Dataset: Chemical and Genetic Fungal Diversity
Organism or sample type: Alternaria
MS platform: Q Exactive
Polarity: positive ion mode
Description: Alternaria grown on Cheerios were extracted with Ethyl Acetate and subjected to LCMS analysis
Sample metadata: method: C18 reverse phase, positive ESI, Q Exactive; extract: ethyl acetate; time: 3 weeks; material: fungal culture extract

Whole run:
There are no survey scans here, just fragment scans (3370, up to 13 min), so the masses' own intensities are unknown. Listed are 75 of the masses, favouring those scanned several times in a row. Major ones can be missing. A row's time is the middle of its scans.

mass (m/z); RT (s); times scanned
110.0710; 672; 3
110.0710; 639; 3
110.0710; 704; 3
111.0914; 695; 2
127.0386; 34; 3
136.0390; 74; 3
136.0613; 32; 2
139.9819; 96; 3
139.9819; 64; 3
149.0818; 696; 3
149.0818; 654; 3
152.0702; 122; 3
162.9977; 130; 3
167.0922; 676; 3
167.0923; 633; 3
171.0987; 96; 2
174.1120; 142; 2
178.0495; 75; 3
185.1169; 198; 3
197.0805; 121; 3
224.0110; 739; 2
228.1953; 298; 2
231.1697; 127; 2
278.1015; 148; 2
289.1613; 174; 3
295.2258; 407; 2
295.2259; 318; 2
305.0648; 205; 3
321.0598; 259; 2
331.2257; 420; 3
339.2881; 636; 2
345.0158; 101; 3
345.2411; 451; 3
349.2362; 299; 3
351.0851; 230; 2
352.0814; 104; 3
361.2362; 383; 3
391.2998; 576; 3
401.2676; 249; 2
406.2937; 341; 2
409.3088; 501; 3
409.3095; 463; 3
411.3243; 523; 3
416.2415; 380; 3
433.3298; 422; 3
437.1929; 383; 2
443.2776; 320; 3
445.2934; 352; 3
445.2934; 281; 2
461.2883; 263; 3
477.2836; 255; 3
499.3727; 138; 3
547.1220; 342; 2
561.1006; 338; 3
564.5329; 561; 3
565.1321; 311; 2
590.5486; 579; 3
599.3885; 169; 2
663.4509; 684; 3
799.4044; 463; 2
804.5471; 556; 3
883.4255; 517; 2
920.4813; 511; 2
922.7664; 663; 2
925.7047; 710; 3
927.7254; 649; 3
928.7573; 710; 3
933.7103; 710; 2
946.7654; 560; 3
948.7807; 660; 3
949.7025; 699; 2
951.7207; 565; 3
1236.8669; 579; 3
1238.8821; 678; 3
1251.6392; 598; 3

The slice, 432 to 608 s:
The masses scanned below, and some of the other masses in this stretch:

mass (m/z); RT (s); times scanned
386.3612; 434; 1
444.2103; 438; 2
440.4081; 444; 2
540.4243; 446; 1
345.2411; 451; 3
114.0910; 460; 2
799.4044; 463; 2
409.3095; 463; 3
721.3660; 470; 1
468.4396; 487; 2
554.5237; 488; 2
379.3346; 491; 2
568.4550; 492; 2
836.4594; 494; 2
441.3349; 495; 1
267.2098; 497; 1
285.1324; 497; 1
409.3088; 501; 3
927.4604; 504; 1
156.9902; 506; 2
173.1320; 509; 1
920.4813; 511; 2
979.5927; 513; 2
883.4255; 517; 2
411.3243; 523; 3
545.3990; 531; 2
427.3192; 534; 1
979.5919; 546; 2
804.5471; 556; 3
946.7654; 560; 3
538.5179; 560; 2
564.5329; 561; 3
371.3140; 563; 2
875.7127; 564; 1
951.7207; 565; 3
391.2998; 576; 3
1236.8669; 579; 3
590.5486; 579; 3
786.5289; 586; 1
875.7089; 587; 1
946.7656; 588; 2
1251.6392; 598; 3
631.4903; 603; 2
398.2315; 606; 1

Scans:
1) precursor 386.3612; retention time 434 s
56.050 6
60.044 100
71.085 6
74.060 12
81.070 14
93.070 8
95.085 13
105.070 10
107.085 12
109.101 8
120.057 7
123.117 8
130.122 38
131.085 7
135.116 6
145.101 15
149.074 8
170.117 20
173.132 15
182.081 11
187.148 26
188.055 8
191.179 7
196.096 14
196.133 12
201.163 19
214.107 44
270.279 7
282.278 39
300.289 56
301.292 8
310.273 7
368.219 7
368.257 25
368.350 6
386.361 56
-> The ion is C23H48NO3+. A better scan would help confirm this.
Fragment ions: 56.050 = C3H6N+ | 60.044 = C2H6NO+ | 71.085 = C5H11+ | 74.060 = C3H8NO+ | 81.070 = C6H9+ | 93.070 = C7H9+ | 95.085 = C7H11+ | 105.070 = C8H9+ | 107.085 = C8H11+ | 109.101 = C8H13+ | 123.117 = C9H15+ | 130.122 = C7H16NO+ | 131.085 = C10H11+ | 135.116 = C10H15+ | 145.101 = C11H13+ | 170.117 = C9H16NO2+ | 173.132 = C13H17+ | 187.148 = C14H19+ | 191.179 = C14H23+ | 201.163 = C15H21+ | 270.279 = C17H36NO+ | 282.278 = C18H36NO+ | 300.289 = C18H38NO2+ (loss of C5H10O) | 368.350 = C23H46NO2+ (loss of H2O) | 386.361 = precursor

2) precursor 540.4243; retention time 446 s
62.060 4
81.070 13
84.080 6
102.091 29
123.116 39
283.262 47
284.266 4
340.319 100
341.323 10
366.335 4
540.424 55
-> The ion is C31H58NO6+. Likely class: Fatty Acyls.
Fragment ions: 62.060 = C2H8NO+ | 81.070 = C6H9+ | 84.080 = C5H10N+ | 102.091 = C5H12NO+ | 123.116 = C9H15+ | 283.262 = C18H35O2+ | 340.319 = C21H42NO2+ | 366.335 = C23H44NO2+ | 540.424 = precursor

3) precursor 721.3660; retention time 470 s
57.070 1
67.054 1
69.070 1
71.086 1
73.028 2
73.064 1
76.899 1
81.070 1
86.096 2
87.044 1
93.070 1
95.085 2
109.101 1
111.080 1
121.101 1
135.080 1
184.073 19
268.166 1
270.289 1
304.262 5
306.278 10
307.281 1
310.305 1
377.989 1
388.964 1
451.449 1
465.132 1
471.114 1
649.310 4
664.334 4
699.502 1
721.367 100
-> Fragments with one fitting formula: 135.080 C9H11O+, 121.101 C9H13+, 111.080 C7H11O+, 95.085 C7H11+, 86.096 C5H12N+, 81.070 C6H9+, 73.028 C3H5O2+, 71.086 C5H11+, 69.070 C5H9+, 67.054 C5H7+.

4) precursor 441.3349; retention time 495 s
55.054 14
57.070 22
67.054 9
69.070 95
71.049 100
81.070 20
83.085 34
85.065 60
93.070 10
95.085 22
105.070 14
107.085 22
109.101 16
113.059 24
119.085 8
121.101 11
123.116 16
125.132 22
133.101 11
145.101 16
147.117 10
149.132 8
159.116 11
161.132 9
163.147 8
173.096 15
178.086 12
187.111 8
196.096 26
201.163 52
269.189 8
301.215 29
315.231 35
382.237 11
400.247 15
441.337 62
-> The ion is C29H45O3+.
Fragment ions: 55.054 = C4H7+ | 57.070 = C4H9+ | 67.054 = C5H7+ | 69.070 = C5H9+ | 71.049 = C4H7O+ | 81.070 = C6H9+ | 83.085 = C6H11+ | 85.065 = C5H9O+ | 93.070 = C7H9+ | 95.085 = C7H11+ | 105.070 = C8H9+ | 107.085 = C8H11+ | 109.101 = C8H13+ | 113.059 = C6H9O2+ | 119.085 = C9H11+ | 121.101 = C9H13+ | 123.116 = C9H15+ | 125.132 = C9H17+ | 133.101 = C10H13+ | 145.101 = C11H13+ | 147.117 = C11H15+ | 149.132 = C11H17+ | 159.116 = C12H15+ | 161.132 = C12H17+ | 163.147 = C12H19+ | 173.096 = C12H13O+ | 187.111 = C13H15O+ | 201.163 = C15H21+ | 269.189 = C19H25O+ | 301.215 = C20H29O2+ | 315.231 = C21H31O2+ | 441.337 = precursor

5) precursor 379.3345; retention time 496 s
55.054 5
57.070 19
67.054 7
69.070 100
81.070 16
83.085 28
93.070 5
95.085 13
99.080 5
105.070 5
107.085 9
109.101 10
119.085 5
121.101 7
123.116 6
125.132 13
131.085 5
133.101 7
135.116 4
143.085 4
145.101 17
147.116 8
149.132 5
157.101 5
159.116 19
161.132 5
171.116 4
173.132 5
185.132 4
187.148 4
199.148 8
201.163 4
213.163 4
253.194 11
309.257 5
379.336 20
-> The ion is C28H43+. Likely class: Steroids and steroid derivatives.
Ranked candidates: Ergosterol, CC(C)C(C)C=CC(C)C1CCC2C3=CC=C4CC(O)CCC4(C)C3CCC21C as [M+H-H2O]+ (0.26) | CC(C)C(C)C=CC(C)C1CCC2C3C(O)C=C4CC(O)CCC4(C)C3CCC12C as [M+H-2H2O]+ (0.08) | CC1=C(C=CC2=CCCC3(C)C2CCC3C(C)C=CC(C)C(C)C)CC(O)CC1 as [M+H-H2O]+ (0.04) | ergosta-7,22-diene-3beta,6beta-diol, CC(C)C(C)C=CC(C)C1CCC2C3=CC(O)C4CC(O)CCC4(C)C3CCC21C as [M+H-2H2O]+ (0.03) | other (0.59)
Fragment ions: 55.054 = C4H7+ | 57.070 = C4H9+ | 67.054 = C5H7+ | 69.070 = C5H9+ | 81.070 = C6H9+ | 83.085 = C6H11+ | 93.070 = C7H9+ | 95.085 = C7H11+ | 105.070 = C8H9+ | 107.085 = C8H11+ | 109.101 = C8H13+ | 119.085 = C9H11+ | 121.101 = C9H13+ | 123.116 = C9H15+ | 125.132 = C9H17+ | 131.085 = C10H11+ | 133.101 = C10H13+ | 135.116 = C10H15+ | 143.085 = C11H11+ | 145.101 = C11H13+ | 147.116 = C11H15+ | 149.132 = C11H17+ | 157.101 = C12H13+ | 159.116 = C12H15+ | 161.132 = C12H17+ | 171.116 = C13H15+ | 173.132 = C13H17+ | 185.132 = C14H17+ | 187.148 = C14H19+ | 199.148 = C15H19+ | 201.163 = C15H21+ | 213.163 = C16H21+ | 253.194 = C19H25+ | 309.257 = C23H33+ (loss of C5H10) | 379.336 = precursor

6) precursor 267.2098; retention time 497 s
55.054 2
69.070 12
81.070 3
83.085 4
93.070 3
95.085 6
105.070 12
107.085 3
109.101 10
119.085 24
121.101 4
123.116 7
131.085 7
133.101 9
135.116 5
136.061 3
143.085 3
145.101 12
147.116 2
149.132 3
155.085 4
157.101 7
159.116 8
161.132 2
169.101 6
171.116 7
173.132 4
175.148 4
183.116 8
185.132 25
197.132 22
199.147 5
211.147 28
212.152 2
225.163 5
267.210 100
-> The ion is C20H27+.
Fragment ions: 55.054 = C4H7+ | 69.070 = C5H9+ | 81.070 = C6H9+ | 83.085 = C6H11+ | 93.070 = C7H9+ | 95.085 = C7H11+ | 105.070 = C8H9+ | 107.085 = C8H11+ | 109.101 = C8H13+ | 119.085 = C9H11+ | 121.101 = C9H13+ | 123.116 = C9H15+ | 131.085 = C10H11+ | 133.101 = C10H13+ | 135.116 = C10H15+ | 143.085 = C11H11+ | 145.101 = C11H13+ | 147.116 = C11H15+ | 149.132 = C11H17+ | 155.085 = C12H11+ | 157.101 = C12H13+ | 159.116 = C12H15+ | 161.132 = C12H17+ | 169.101 = C13H13+ (loss of C7H14) | 171.116 = C13H15+ (loss of C7H12) | 173.132 = C13H17+ (loss of C7H10) | 175.148 = C13H19+ (loss of C7H8) | 183.116 = C14H15+ (loss of C6H12) | 185.132 = C14H17+ (loss of C6H10) | 197.132 = C15H17+ (loss of C5H10) | 199.147 = C15H19+ (loss of C5H8) | 211.147 = C16H19+ (loss of C4H8) | 225.163 = C17H21+ (loss of C3H6) | 267.210 = precursor

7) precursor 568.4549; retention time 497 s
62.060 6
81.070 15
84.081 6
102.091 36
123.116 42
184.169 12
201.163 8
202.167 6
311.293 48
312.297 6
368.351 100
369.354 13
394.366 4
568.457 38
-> Ion C33H62NO6+, likely [M+H]+ of C33H61NO6; structure open. Likely class: Fatty Acyls.
Ranked candidates for C33H61NO6 [M+H]+: CCCCCCCCCCCCCCCCCC(=O)OCCN1C(C)(C)CC(OC(=O)CCC(=O)O)CC1(C)C (in silico) (0.22) | other (0.78)
Fragment ions: 62.060 = C2H8NO+ | 81.070 = C6H9+ | 84.081 = C5H10N+ | 102.091 = C5H12NO+ | 123.116 = C9H15+ | 184.169 = C11H22NO+ | 201.163 = C15H21+ | 311.293 = C20H39O2+ | 368.351 = C23H46NO2+ | 394.366 = C25H48NO2+ | 568.457 = precursor

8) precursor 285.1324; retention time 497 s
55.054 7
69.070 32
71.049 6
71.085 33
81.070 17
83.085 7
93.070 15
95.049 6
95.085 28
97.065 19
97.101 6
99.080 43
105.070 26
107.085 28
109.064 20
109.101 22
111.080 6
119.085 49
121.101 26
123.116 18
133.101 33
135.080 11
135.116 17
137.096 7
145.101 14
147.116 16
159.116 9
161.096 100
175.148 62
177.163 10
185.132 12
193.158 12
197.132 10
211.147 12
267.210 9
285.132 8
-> The ion is C14H21O6+.
Fragment ions: 55.054 = C4H7+ | 69.070 = C5H9+ | 71.049 = C4H7O+ | 71.085 = C5H11+ | 81.070 = C6H9+ | 83.085 = C6H11+ | 93.070 = C7H9+ | 95.049 = C6H7O+ | 95.085 = C7H11+ | 97.065 = C6H9O+ | 97.101 = C7H13+ | 99.080 = C6H11O+ | 105.070 = C8H9+ | 107.085 = C8H11+ | 109.064 = C7H9O+ | 109.101 = C8H13+ | 111.080 = C7H11O+ | 119.085 = C9H11+ | 121.101 = C9H13+ | 123.116 = C9H15+ | 133.101 = C10H13+ | 135.080 = C9H11O+ | 135.116 = C10H15+ | 137.096 = C9H13O+ | 145.101 = C11H13+ | 147.116 = C11H15+ | 159.116 = C12H15+ | 161.096 = C11H13O+ | 285.132 = precursor

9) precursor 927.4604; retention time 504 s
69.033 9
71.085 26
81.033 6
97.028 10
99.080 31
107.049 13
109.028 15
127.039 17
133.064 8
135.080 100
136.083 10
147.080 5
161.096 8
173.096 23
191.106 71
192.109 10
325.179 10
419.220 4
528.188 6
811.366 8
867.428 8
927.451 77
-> Fragments with one fitting formula: 135.080 C9H11O+, 127.039 C6H7O3+, 109.028 C6H5O2+, 107.049 C7H7O+, 99.080 C6H11O+, 97.028 C5H5O2+, 81.033 C5H5O+, 71.085 C5H11+, 69.033 C4H5O+.

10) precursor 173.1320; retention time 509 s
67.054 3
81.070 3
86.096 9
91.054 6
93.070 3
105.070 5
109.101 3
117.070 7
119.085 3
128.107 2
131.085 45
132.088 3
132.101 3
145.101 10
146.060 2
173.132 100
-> Precursor loses C2H4 to 145.101, C3H6 to 131.085, C4H8 to 117.070, C5H8 to 105.070. Fragments with one fitting formula: 145.101 C11H13+, 131.085 C10H11+, 119.085 C9H11+, 117.070 C9H9+, 105.070 C8H9+, 93.070 C7H9+, 91.054 C7H7+, 81.070 C6H9+, 67.054 C5H7+.

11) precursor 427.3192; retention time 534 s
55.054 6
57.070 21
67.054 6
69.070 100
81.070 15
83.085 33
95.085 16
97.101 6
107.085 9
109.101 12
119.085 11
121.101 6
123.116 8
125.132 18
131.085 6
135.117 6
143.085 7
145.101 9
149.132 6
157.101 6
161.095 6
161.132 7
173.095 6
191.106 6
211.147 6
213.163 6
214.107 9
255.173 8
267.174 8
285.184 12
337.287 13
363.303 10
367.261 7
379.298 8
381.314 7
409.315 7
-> The ion is C28H43O3+. Likely class: Steroids and steroid derivatives.
Fragment ions: 55.054 = C4H7+ | 57.070 = C4H9+ | 67.054 = C5H7+ | 69.070 = C5H9+ | 81.070 = C6H9+ | 83.085 = C6H11+ | 95.085 = C7H11+ | 97.101 = C7H13+ | 107.085 = C8H11+ | 109.101 = C8H13+ | 119.085 = C9H11+ | 121.101 = C9H13+ | 123.116 = C9H15+ | 125.132 = C9H17+ | 131.085 = C10H11+ | 135.117 = C10H15+ | 143.085 = C11H11+ | 145.101 = C11H13+ | 149.132 = C11H17+ | 157.101 = C12H13+ | 161.095 = C11H13O+ | 161.132 = C12H17+ | 173.095 = C12H13O+ | 191.106 = C12H15O2+ | 211.147 = C16H19+ | 213.163 = C16H21+ | 255.173 = C18H23O+ | 267.174 = C19H23O+ | 285.184 = C19H25O2+ | 337.287 = C25H37+ (loss of C3H6O3) | 363.303 = C27H39+ (loss of CH2O2 + H2O) | 367.261 = C25H35O2+ (loss of C3H8O) | 379.298 = C27H39O+ (loss of CH4O2) | 381.314 = C27H41O+ (loss of CH2O2)

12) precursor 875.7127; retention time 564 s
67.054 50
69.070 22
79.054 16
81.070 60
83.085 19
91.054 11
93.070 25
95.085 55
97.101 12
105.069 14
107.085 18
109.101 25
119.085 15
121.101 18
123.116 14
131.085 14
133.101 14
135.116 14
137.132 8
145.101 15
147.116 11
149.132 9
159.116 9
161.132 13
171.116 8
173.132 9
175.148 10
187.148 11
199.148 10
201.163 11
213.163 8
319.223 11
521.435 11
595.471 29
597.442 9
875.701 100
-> Fragments with one fitting formula: 173.132 C13H17+, 171.116 C13H15+, 161.132 C12H17+, 159.116 C12H15+, 149.132 C11H17+, 147.116 C11H15+, 145.101 C11H13+, 137.132 C10H17+, 135.116 C10H15+, 133.101 C10H13+, 131.085 C10H11+, 123.116 C9H15+, 121.101 C9H13+, 119.085 C9H11+, 109.101 C8H13+, 107.085 C8H11+, 105.069 C8H9+, 97.101 C7H13+, 95.085 C7H11+, 93.070 C7H9+, 91.054 C7H7+, 83.085 C6H11+, 81.070 C6H9+, 79.054 C6H7+, 69.070 C5H9+, 67.054 C5H7+.

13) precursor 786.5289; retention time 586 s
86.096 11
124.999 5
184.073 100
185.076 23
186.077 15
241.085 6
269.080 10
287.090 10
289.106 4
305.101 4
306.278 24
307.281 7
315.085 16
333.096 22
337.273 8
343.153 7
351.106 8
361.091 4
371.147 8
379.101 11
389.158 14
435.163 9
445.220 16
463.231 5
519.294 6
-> Tentative composition C42H77NO10P+. Likely class: Glycerophospholipids. A better scan would help confirm this.
Fragment ions: 86.096 = C5H12N+ | 124.999 = C2H6O4P+ | 184.073 = C5H15NO4P+ | 241.085 = C15H13O3+ | 269.080 = C16H13O4+ | 287.090 = C16H15O5+ | 289.106 = C16H17O5+ | 305.101 = C16H17O6+ | 306.278 = C20H36NO+ | 315.085 = C17H15O6+ | 333.096 = C17H17O7+ | 337.273 = C21H37O3+ | 343.153 = C20H23O5+ | 371.147 = C21H23O6+ | 389.158 = C21H25O7+ | 445.220 = C21H36NO7P+•

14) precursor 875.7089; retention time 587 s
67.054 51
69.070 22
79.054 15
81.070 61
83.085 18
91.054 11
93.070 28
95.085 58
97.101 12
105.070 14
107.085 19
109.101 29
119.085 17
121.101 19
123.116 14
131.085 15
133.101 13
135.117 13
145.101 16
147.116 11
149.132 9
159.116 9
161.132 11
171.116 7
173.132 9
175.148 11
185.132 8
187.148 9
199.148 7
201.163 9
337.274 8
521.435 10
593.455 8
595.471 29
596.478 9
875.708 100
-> Tentative composition C55H96NaO6+. This ion alone may not settle the call.
Fragment ions: 67.054 = C5H7+ | 69.070 = C5H9+ | 79.054 = C6H7+ | 81.070 = C6H9+ | 83.085 = C6H11+ | 91.054 = C7H7+ | 93.070 = C7H9+ | 95.085 = C7H11+ | 97.101 = C7H13+ | 105.070 = C8H9+ | 107.085 = C8H11+ | 109.101 = C8H13+ | 119.085 = C9H11+ | 121.101 = C9H13+ | 123.116 = C9H15+ | 131.085 = C10H11+ | 133.101 = C10H13+ | 135.117 = C10H15+ | 145.101 = C11H13+ | 147.116 = C11H15+ | 149.132 = C11H17+ | 159.116 = C12H15+ | 161.132 = C12H17+ | 171.116 = C13H15+ | 173.132 = C13H17+ | 175.148 = C13H19+ | 185.132 = C14H17+ | 187.148 = C14H19+ | 199.148 = C15H19+ | 201.163 = C15H21+ | 337.274 = C21H37O3+ | 521.435 = C36H57O2+ | 593.455 = C39H61O4+ | 595.471 = C39H63O4+ | 596.478 = C39H64O4+• | 875.708 = precursor

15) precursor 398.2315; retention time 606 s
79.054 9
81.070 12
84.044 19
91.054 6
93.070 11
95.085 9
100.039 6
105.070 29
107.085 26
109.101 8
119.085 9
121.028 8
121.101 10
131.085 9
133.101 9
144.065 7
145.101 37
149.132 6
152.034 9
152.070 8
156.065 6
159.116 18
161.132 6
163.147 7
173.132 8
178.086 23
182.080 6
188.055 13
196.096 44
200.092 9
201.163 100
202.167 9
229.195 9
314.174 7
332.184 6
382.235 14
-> Tentative composition C24H32NO4+.
Ranked candidates for C24H31NO4 [M+H]+: Altercrasin E, CC=CC1C=C2C=CC3CC(C)CCC3C2(C)C(=O)C12C(=O)NC(C(C)O)C2=O (0.16) | CC=CC=CC1C=CC2CC(C)CCC2C1(C)C(=O)c1c(O)[nH]c(C(C)=O)c1O (0.16) | other (0.68)
Fragment ions: 79.054 = C6H7+ | 81.070 = C6H9+ | 84.044 = C4H6NO+ | 91.054 = C7H7+ | 93.070 = C7H9+ | 95.085 = C7H11+ | 100.039 = C4H6NO2+ | 105.070 = C8H9+ | 107.085 = C8H11+ | 109.101 = C8H13+ | 119.085 = C9H11+ | 121.028 = C7H5O2+ | 121.101 = C9H13+ | 131.085 = C10H11+ | 133.101 = C10H13+ | 144.065 = C6H10NO3+ | 145.101 = C11H13+ | 149.132 = C11H17+ | 152.034 = C7H6NO3+ | 152.070 = C8H10NO2+ | 156.065 = C7H10NO3+ | 159.116 = C12H15+ | 161.132 = C12H17+ | 163.147 = C12H19+ | 173.132 = C13H17+ | 178.086 = C10H12NO2+ | 182.080 = C9H12NO3+ | 196.096 = C10H14NO3+ | 200.092 = C9H14NO4+ | 201.163 = C15H21+ | 229.195 = C17H25+ | 314.174 = C19H24NO3+ (loss of C5H8O) | 332.184 = C19H26NO4+ (loss of C5H6)

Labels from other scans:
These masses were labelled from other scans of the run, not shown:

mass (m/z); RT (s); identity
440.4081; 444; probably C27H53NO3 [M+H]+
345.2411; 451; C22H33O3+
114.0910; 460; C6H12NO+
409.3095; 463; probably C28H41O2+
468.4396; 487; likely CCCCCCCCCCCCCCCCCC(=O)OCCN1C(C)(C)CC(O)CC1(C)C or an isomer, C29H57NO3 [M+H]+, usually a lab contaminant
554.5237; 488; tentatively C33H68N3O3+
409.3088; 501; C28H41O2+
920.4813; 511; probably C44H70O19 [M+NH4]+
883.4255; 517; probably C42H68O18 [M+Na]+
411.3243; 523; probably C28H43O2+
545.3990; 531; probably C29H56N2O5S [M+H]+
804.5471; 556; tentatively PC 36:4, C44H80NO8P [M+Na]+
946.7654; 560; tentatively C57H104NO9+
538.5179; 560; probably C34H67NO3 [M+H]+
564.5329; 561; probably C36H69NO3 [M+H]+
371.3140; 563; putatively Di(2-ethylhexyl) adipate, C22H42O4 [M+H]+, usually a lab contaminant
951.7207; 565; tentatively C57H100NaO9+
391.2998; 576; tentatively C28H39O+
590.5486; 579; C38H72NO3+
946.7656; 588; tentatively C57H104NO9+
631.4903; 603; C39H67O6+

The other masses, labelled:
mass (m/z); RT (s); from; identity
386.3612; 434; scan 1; probably C23H48NO3+
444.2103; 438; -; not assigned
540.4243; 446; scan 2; C31H58NO6+
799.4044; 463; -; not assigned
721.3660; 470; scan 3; not assigned
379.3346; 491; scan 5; C28H43+
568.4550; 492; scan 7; probably C33H61NO6 [M+H]+
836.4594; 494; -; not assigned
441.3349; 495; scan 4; C29H45O3+
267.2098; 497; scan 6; C20H27+
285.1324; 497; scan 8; C14H21O6+
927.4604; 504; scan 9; not assigned
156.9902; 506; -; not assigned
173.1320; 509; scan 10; not assigned
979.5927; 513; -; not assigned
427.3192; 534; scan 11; C28H43O3+
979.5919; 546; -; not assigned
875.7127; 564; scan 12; not assigned
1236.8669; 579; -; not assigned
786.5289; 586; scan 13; tentatively C42H77NO10P+
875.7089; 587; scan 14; tentatively C55H96NaO6+
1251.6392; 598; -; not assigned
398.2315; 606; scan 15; tentatively C24H32NO4+